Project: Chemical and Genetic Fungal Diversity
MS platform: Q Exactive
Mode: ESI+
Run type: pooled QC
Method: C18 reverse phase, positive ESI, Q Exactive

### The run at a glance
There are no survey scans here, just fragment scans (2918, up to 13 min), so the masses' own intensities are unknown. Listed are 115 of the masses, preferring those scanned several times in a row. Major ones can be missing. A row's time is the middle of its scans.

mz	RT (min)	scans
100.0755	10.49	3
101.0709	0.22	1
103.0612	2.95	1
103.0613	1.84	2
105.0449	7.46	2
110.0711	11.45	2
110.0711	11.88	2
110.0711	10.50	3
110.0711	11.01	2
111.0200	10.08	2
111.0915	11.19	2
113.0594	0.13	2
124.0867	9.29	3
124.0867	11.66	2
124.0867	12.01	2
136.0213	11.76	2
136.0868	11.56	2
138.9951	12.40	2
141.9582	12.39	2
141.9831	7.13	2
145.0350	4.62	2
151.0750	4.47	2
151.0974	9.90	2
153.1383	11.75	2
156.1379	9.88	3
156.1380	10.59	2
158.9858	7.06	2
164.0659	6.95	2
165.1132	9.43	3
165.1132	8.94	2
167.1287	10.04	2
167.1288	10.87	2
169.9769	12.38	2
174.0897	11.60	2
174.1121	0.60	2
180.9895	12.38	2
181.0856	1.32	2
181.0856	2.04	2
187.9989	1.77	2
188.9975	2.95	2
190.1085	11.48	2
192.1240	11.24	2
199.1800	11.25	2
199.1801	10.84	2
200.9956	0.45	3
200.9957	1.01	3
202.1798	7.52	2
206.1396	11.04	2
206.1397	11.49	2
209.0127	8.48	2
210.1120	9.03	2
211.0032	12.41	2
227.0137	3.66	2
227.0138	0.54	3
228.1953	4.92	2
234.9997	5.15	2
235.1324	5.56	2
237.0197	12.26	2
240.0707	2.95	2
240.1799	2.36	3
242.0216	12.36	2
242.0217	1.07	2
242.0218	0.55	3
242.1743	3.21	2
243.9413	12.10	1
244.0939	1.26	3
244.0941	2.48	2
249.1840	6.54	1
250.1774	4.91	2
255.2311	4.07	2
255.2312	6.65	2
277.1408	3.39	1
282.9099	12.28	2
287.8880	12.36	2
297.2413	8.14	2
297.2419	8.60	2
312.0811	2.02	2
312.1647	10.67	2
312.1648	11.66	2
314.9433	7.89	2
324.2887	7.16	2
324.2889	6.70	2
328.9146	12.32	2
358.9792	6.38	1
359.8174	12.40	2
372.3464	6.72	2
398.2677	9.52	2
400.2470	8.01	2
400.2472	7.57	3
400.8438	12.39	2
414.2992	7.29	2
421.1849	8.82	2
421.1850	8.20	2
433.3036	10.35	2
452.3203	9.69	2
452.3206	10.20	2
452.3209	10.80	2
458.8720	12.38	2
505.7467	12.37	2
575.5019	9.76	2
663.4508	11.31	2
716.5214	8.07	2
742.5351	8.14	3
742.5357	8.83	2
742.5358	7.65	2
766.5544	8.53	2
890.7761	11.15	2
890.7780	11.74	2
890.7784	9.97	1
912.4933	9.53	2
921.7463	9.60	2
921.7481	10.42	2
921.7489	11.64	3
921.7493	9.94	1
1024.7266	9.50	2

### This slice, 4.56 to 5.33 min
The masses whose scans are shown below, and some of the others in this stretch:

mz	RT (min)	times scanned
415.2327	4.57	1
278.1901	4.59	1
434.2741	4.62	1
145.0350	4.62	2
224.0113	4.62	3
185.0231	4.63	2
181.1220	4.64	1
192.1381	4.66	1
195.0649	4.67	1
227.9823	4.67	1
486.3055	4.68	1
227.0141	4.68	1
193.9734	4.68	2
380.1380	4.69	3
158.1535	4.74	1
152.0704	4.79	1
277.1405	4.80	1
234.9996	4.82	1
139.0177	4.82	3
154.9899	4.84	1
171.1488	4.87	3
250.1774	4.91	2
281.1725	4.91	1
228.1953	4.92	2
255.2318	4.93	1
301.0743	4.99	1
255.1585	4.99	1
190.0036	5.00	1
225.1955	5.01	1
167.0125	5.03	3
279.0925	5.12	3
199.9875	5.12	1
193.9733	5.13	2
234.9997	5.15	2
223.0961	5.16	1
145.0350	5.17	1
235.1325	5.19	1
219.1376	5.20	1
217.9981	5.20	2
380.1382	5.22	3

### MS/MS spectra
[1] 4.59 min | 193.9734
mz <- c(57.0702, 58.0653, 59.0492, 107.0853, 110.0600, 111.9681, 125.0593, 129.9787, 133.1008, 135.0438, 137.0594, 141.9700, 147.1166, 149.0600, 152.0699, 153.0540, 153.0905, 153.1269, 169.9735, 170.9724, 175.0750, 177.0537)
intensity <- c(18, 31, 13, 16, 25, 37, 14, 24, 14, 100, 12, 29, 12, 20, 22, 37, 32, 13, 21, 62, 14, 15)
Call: Not annotated.

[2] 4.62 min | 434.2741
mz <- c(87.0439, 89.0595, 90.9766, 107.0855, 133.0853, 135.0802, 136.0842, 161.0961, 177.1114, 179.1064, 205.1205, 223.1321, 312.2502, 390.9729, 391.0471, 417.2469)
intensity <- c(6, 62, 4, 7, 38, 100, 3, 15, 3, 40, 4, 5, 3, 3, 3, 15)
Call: Ion C21H40NO8+, likely [M+NH4]+ of C21H36O8; structure open.
Annotated peaks:
417.2469 C21H37O8+
223.1321 C13H19O3+
179.1064 C11H15O2+
161.0961 C11H13O+
135.0802 C9H11O+
133.0853 C6H13O3+
107.0855 C8H11+
89.0595 C4H9O2+
87.0439 C4H7O2+

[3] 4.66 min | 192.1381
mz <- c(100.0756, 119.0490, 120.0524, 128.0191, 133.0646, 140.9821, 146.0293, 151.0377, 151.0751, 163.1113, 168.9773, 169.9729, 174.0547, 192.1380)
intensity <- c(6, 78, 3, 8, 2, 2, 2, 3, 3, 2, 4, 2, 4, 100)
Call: Ion formula C12H18NO+; adduct and structure open. Class: Benzene and substituted derivatives.
Annotated peaks:
192.1380 C12H18NO+ precursor
119.0490 C8H7O+
100.0756 C5H10NO+

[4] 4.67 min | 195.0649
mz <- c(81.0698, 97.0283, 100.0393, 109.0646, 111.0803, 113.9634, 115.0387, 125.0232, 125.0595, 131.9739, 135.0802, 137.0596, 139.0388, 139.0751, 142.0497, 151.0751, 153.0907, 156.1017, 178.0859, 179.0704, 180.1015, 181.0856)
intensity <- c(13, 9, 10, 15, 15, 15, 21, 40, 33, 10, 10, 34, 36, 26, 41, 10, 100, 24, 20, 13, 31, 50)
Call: Ion C10H11O4+, likely [M+H]+ of C10H10O4; structure open. Some main peaks are unassigned, so the spectrum may be mixed.

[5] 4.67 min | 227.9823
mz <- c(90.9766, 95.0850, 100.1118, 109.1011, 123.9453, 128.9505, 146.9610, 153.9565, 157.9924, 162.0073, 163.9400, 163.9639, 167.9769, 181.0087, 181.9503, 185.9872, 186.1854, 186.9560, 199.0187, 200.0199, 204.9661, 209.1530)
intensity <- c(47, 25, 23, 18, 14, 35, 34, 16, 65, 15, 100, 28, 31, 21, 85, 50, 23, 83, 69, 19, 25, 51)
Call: Likely iron adduct ion: FeC6H8N2O4+.

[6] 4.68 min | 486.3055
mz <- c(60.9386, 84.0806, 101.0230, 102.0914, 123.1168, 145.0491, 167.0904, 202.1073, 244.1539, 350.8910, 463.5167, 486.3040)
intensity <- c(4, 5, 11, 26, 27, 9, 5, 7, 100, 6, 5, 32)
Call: Best ion formula, uncertain: C25H44NO8+.
Annotated peaks:
486.3040 C25H44NO8+ precursor
244.1539 C12H22NO4+
202.1073 C9H16NO4+
167.0904 C6H15O5+
145.0491 C6H9O4+
123.1168 C9H15+
102.0914 C5H12NO+
101.0230 C4H5O3+
84.0806 C5H10N+
Chance of each structure for C25H43NO8 [M+H]+:
CC(C)OC(=O)CCC(=O)OCCN1C(C)(C)CC(OC(=O)CCC(=O)OC(C)C)CC1(C)C (in silico), p=0.11
none of these, p=0.89

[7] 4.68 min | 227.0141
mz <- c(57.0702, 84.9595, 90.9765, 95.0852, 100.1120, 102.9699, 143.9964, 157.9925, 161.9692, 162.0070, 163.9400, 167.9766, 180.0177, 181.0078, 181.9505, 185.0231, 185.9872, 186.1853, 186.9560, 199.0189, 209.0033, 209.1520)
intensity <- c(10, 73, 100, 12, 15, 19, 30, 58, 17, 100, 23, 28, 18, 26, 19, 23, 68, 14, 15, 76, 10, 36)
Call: Precursor loses CO to 199.0189, CH2O2 to 181.0078.

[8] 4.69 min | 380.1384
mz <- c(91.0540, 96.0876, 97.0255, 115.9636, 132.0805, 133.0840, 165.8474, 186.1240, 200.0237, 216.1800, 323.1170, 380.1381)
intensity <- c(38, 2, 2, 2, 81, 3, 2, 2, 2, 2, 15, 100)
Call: [M+H]+ of C24H17N3O2, probably Benzomalvin B, CN1C(=O)c2ccccc2-n2c(nc3ccccc3c2=O)C1=Cc1ccccc1. Class: Pyrimidodiazepines.
Annotated peaks:
380.1381 C24H18N3O2+ precursor
323.1170 C22H15N2O+
132.0805 C9H10N+
91.0540 C7H7+ benzyl/tropylium
Chance of each structure for C24H17N3O2 [M+H]+:
Benzomalvin B, CN1C(=O)c2ccccc2-n2c(nc3ccccc3c2=O)C1=Cc1ccccc1, p=0.72
none of these, p=0.28

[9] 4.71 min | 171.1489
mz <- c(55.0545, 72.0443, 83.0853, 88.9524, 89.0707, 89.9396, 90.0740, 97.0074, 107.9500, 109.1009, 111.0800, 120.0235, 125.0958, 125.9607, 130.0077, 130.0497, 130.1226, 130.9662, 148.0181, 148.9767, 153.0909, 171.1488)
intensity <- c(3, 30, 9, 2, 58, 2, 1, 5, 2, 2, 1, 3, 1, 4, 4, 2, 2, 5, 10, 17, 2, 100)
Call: Tentatively 3-Cyclohexyl-1,1-dimethylurea, CN(C)C(=O)NC1CCCCC1 or a related isomer (C9H18N2O, [M+H]+).
Annotated peaks:
171.1488 C9H19N2O+ precursor
89.0707 C3H9N2O+
83.0853 C6H11+
72.0443 C3H6NO+
55.0545 C4H7+
Chance of each structure for C9H18N2O [M+H]+:
3-Cyclohexyl-1,1-dimethylurea, CN(C)C(=O)NC1CCCCC1, p=0.48
none of these, p=0.52

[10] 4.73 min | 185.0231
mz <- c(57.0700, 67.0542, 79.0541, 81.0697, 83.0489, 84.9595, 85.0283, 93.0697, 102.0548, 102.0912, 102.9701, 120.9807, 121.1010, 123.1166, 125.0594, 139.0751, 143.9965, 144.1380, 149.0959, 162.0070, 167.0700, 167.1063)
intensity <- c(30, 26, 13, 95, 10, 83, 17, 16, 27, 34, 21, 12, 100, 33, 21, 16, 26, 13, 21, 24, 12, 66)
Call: Likely calcium adduct ion: CaC5H9N2O3+. This scan alone may not settle the call.

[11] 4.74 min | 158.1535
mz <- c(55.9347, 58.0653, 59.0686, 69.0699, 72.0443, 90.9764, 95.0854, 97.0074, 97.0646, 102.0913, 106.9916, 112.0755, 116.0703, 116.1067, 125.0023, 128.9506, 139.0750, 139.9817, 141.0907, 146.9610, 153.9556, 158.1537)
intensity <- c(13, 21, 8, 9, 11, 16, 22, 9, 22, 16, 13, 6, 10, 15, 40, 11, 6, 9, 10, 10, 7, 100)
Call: Ion C9H20NO+, likely [M+H]+ of C9H19NO; structure open.

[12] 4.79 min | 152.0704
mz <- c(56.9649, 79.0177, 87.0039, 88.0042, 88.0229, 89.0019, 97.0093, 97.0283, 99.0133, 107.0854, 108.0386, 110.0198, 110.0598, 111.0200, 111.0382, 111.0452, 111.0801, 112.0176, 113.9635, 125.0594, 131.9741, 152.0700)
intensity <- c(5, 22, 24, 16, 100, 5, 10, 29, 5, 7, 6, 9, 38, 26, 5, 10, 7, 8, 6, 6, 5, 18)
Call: Ion C8H10NO2+, likely [M+H]+ of C8H9NO2; structure open. Some main peaks are unassigned, so the spectrum may be mixed.

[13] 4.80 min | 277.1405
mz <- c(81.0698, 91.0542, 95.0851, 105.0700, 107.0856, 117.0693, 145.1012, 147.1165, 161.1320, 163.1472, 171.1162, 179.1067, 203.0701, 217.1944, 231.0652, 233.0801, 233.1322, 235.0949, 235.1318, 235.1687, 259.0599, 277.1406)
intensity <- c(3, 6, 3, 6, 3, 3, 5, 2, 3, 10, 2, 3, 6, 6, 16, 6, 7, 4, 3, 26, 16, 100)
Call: Best ion formula, uncertain: C14H22NaO4+. This ion alone may not settle the call.

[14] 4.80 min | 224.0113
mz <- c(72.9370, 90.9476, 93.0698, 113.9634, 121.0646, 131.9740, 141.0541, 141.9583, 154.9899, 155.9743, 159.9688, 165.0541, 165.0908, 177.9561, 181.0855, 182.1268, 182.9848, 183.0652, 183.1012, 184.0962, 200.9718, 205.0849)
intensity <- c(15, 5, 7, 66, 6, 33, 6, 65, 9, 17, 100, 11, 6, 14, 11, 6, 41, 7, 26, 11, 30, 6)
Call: Likely iron adduct ion: FeC7H10N3O2+.

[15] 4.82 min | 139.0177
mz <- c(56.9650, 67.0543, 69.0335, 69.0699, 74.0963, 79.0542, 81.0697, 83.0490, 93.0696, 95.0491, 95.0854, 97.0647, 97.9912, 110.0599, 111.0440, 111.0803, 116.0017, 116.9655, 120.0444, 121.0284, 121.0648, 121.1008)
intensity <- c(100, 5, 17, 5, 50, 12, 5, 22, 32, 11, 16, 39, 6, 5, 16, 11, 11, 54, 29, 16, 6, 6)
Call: Likely calcium adduct ion: CaC4H7N2O+. This scan alone may not settle the call.

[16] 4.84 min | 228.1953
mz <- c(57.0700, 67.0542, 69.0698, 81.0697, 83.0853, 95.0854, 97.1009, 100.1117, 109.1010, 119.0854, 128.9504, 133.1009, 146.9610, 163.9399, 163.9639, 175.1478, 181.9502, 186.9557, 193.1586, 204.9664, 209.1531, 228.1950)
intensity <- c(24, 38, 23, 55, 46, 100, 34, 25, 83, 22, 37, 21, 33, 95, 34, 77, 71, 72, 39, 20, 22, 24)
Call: Ion C13H26NO2+, likely [M+H]+ of C13H25NO2; structure open.
Annotated peaks:
228.1950 C13H26NO2+ precursor
193.1586 C13H21O+
175.1478 C13H19+
133.1009 C10H13+
119.0854 C9H11+
109.1010 C8H13+
100.1117 C6H14N+
97.1009 C7H13+
95.0854 C7H11+
83.0853 C6H11+
81.0697 C6H9+
69.0698 C5H9+
67.0542 C5H7+
57.0700 C4H9+

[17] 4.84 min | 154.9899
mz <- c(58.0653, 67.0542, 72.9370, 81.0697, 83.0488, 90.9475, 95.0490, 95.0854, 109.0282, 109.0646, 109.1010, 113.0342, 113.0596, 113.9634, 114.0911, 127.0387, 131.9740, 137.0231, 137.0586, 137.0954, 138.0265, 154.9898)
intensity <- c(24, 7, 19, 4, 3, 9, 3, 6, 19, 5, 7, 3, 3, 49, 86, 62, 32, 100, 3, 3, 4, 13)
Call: Likely iron adduct ion: FeC4H7N2O+. This scan alone may not settle the call.

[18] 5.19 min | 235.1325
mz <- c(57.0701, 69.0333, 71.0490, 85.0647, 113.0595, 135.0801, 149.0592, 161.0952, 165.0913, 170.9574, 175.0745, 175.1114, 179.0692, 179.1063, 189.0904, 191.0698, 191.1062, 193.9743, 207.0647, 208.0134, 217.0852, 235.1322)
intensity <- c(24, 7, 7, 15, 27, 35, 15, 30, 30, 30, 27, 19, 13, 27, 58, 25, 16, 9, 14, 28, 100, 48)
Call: Ion C14H19O3+, likely [M+H]+ of C14H18O3; structure open.
Annotated peaks:
235.1322 C14H19O3+ precursor
191.1062 C12H15O2+
191.0698 C11H11O3+
189.0904 C12H13O2+
179.1063 C11H15O2+
179.0692 C10H11O3+
175.1114 C12H15O+
175.0745 C11H11O2+
165.0913 C10H13O2+
161.0952 C11H13O+
149.0592 C9H9O2+
135.0801 C9H11O+
113.0595 C6H9O2+
85.0647 C5H9O+
71.0490 C4H7O+
69.0333 C4H5O+
57.0701 C4H9+

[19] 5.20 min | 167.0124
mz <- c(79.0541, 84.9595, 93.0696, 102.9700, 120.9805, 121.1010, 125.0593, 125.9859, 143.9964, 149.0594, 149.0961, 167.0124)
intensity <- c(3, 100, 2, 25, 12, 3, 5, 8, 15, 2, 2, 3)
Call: Reads as inorganic or metal-containing ion.

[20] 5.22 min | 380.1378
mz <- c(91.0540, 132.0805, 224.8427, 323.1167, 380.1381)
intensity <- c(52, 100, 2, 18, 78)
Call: [M+H]+ of C24H17N3O2, probably Benzomalvin B, CN1C(=O)c2ccccc2-n2c(nc3ccccc3c2=O)C1=Cc1ccccc1. Class: Pyrimidodiazepines.
Annotated peaks:
380.1381 C24H18N3O2+ precursor
323.1167 C22H15N2O+
132.0805 C9H10N+
91.0540 C7H7+ benzyl/tropylium
Chance of each structure for C24H17N3O2 [M+H]+:
Benzomalvin B, CN1C(=O)c2ccccc2-n2c(nc3ccccc3c2=O)C1=Cc1ccccc1, p=0.73
none of these, p=0.27

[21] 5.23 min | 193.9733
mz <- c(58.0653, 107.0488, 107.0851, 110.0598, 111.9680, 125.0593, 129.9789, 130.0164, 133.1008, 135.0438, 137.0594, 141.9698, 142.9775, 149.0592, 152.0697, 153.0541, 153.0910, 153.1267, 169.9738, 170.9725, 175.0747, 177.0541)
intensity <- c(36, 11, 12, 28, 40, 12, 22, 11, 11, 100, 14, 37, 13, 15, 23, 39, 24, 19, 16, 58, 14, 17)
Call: Unassigned.

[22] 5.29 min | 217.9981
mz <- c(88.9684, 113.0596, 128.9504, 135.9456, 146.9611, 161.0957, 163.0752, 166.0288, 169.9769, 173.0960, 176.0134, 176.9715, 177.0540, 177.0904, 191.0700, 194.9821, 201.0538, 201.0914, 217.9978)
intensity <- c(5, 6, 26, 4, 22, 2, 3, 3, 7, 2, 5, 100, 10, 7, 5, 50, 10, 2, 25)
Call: Reads as inorganic or metal-containing ion.

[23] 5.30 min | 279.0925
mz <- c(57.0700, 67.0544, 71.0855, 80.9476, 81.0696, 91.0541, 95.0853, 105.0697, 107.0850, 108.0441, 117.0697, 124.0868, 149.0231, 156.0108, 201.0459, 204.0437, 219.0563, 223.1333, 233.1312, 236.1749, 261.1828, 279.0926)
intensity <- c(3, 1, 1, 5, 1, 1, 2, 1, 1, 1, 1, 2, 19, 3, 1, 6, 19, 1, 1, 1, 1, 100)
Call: Ion formula C18H16OP+; adduct and structure open.

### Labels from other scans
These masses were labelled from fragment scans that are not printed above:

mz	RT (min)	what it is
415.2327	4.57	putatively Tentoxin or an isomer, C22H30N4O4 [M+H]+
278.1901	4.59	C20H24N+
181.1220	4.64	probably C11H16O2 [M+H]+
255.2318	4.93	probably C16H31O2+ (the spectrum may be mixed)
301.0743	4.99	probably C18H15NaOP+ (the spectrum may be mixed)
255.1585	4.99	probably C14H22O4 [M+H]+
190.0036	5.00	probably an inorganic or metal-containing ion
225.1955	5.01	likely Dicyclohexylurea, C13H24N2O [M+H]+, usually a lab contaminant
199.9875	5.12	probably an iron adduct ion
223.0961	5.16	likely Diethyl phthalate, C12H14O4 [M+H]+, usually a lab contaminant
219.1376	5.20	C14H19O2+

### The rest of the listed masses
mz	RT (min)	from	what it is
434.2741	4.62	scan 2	probably C21H36O8 [M+NH4]+
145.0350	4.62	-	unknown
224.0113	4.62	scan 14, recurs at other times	probably an iron adduct ion (perhaps background, or a peak's tail)
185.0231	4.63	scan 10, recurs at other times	probably a calcium adduct ion (perhaps background, or a peak's tail)
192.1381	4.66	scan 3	C12H18NO+
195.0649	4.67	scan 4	probably C10H10O4 [M+H]+ (the spectrum may be mixed)
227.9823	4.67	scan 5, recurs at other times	probably an iron adduct ion (perhaps background, or a peak's tail)
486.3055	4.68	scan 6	tentatively C25H44NO8+
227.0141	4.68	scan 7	unknown
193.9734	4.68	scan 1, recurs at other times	unknown (perhaps background, or a peak's tail)
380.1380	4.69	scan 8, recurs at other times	likely Benzomalvin B, C24H17N3O2 [M+H]+ (perhaps background, or a peak's tail)
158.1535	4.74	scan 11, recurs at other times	probably C9H19NO [M+H]+ (perhaps background, or a peak's tail)
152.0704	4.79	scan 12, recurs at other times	probably C8H9NO2 [M+H]+ (the spectrum may be mixed) (perhaps background, or a peak's tail)
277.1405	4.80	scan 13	tentatively C14H22NaO4+
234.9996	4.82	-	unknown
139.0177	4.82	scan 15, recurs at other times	probably a calcium adduct ion (perhaps background, or a peak's tail)
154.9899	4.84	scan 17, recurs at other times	probably an iron adduct ion (perhaps background, or a peak's tail)
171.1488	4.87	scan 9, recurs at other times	tentatively 3-Cyclohexyl-1,1-dimethylurea or an isomer, C9H18N2O [M+H]+ (perhaps background, or a peak's tail)
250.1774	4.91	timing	probably [M+Na]+ of the molecule that gives 228.1953 (C13H25NO2)
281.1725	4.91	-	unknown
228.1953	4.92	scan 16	probably C13H25NO2 [M+H]+
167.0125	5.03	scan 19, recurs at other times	probably an inorganic or metal-containing ion (perhaps background, or a peak's tail)
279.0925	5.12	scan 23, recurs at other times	probably C18H16OP+ (perhaps background, or a peak's tail)
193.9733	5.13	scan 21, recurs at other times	unknown (perhaps background, or a peak's tail)
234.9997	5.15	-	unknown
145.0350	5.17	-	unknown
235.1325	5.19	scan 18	probably C14H18O3 [M+H]+
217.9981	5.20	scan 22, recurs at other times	probably an inorganic or metal-containing ion (perhaps background, or a peak's tail)
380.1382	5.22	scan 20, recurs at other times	likely Benzomalvin B, C24H17N3O2 [M+H]+ (perhaps background, or a peak's tail)

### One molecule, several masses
- At 4.92 min, 2 masses probably come from one molecule, C13H25NO2: 228.1953 [M+H]+ and 250.1774 [M+Na]+.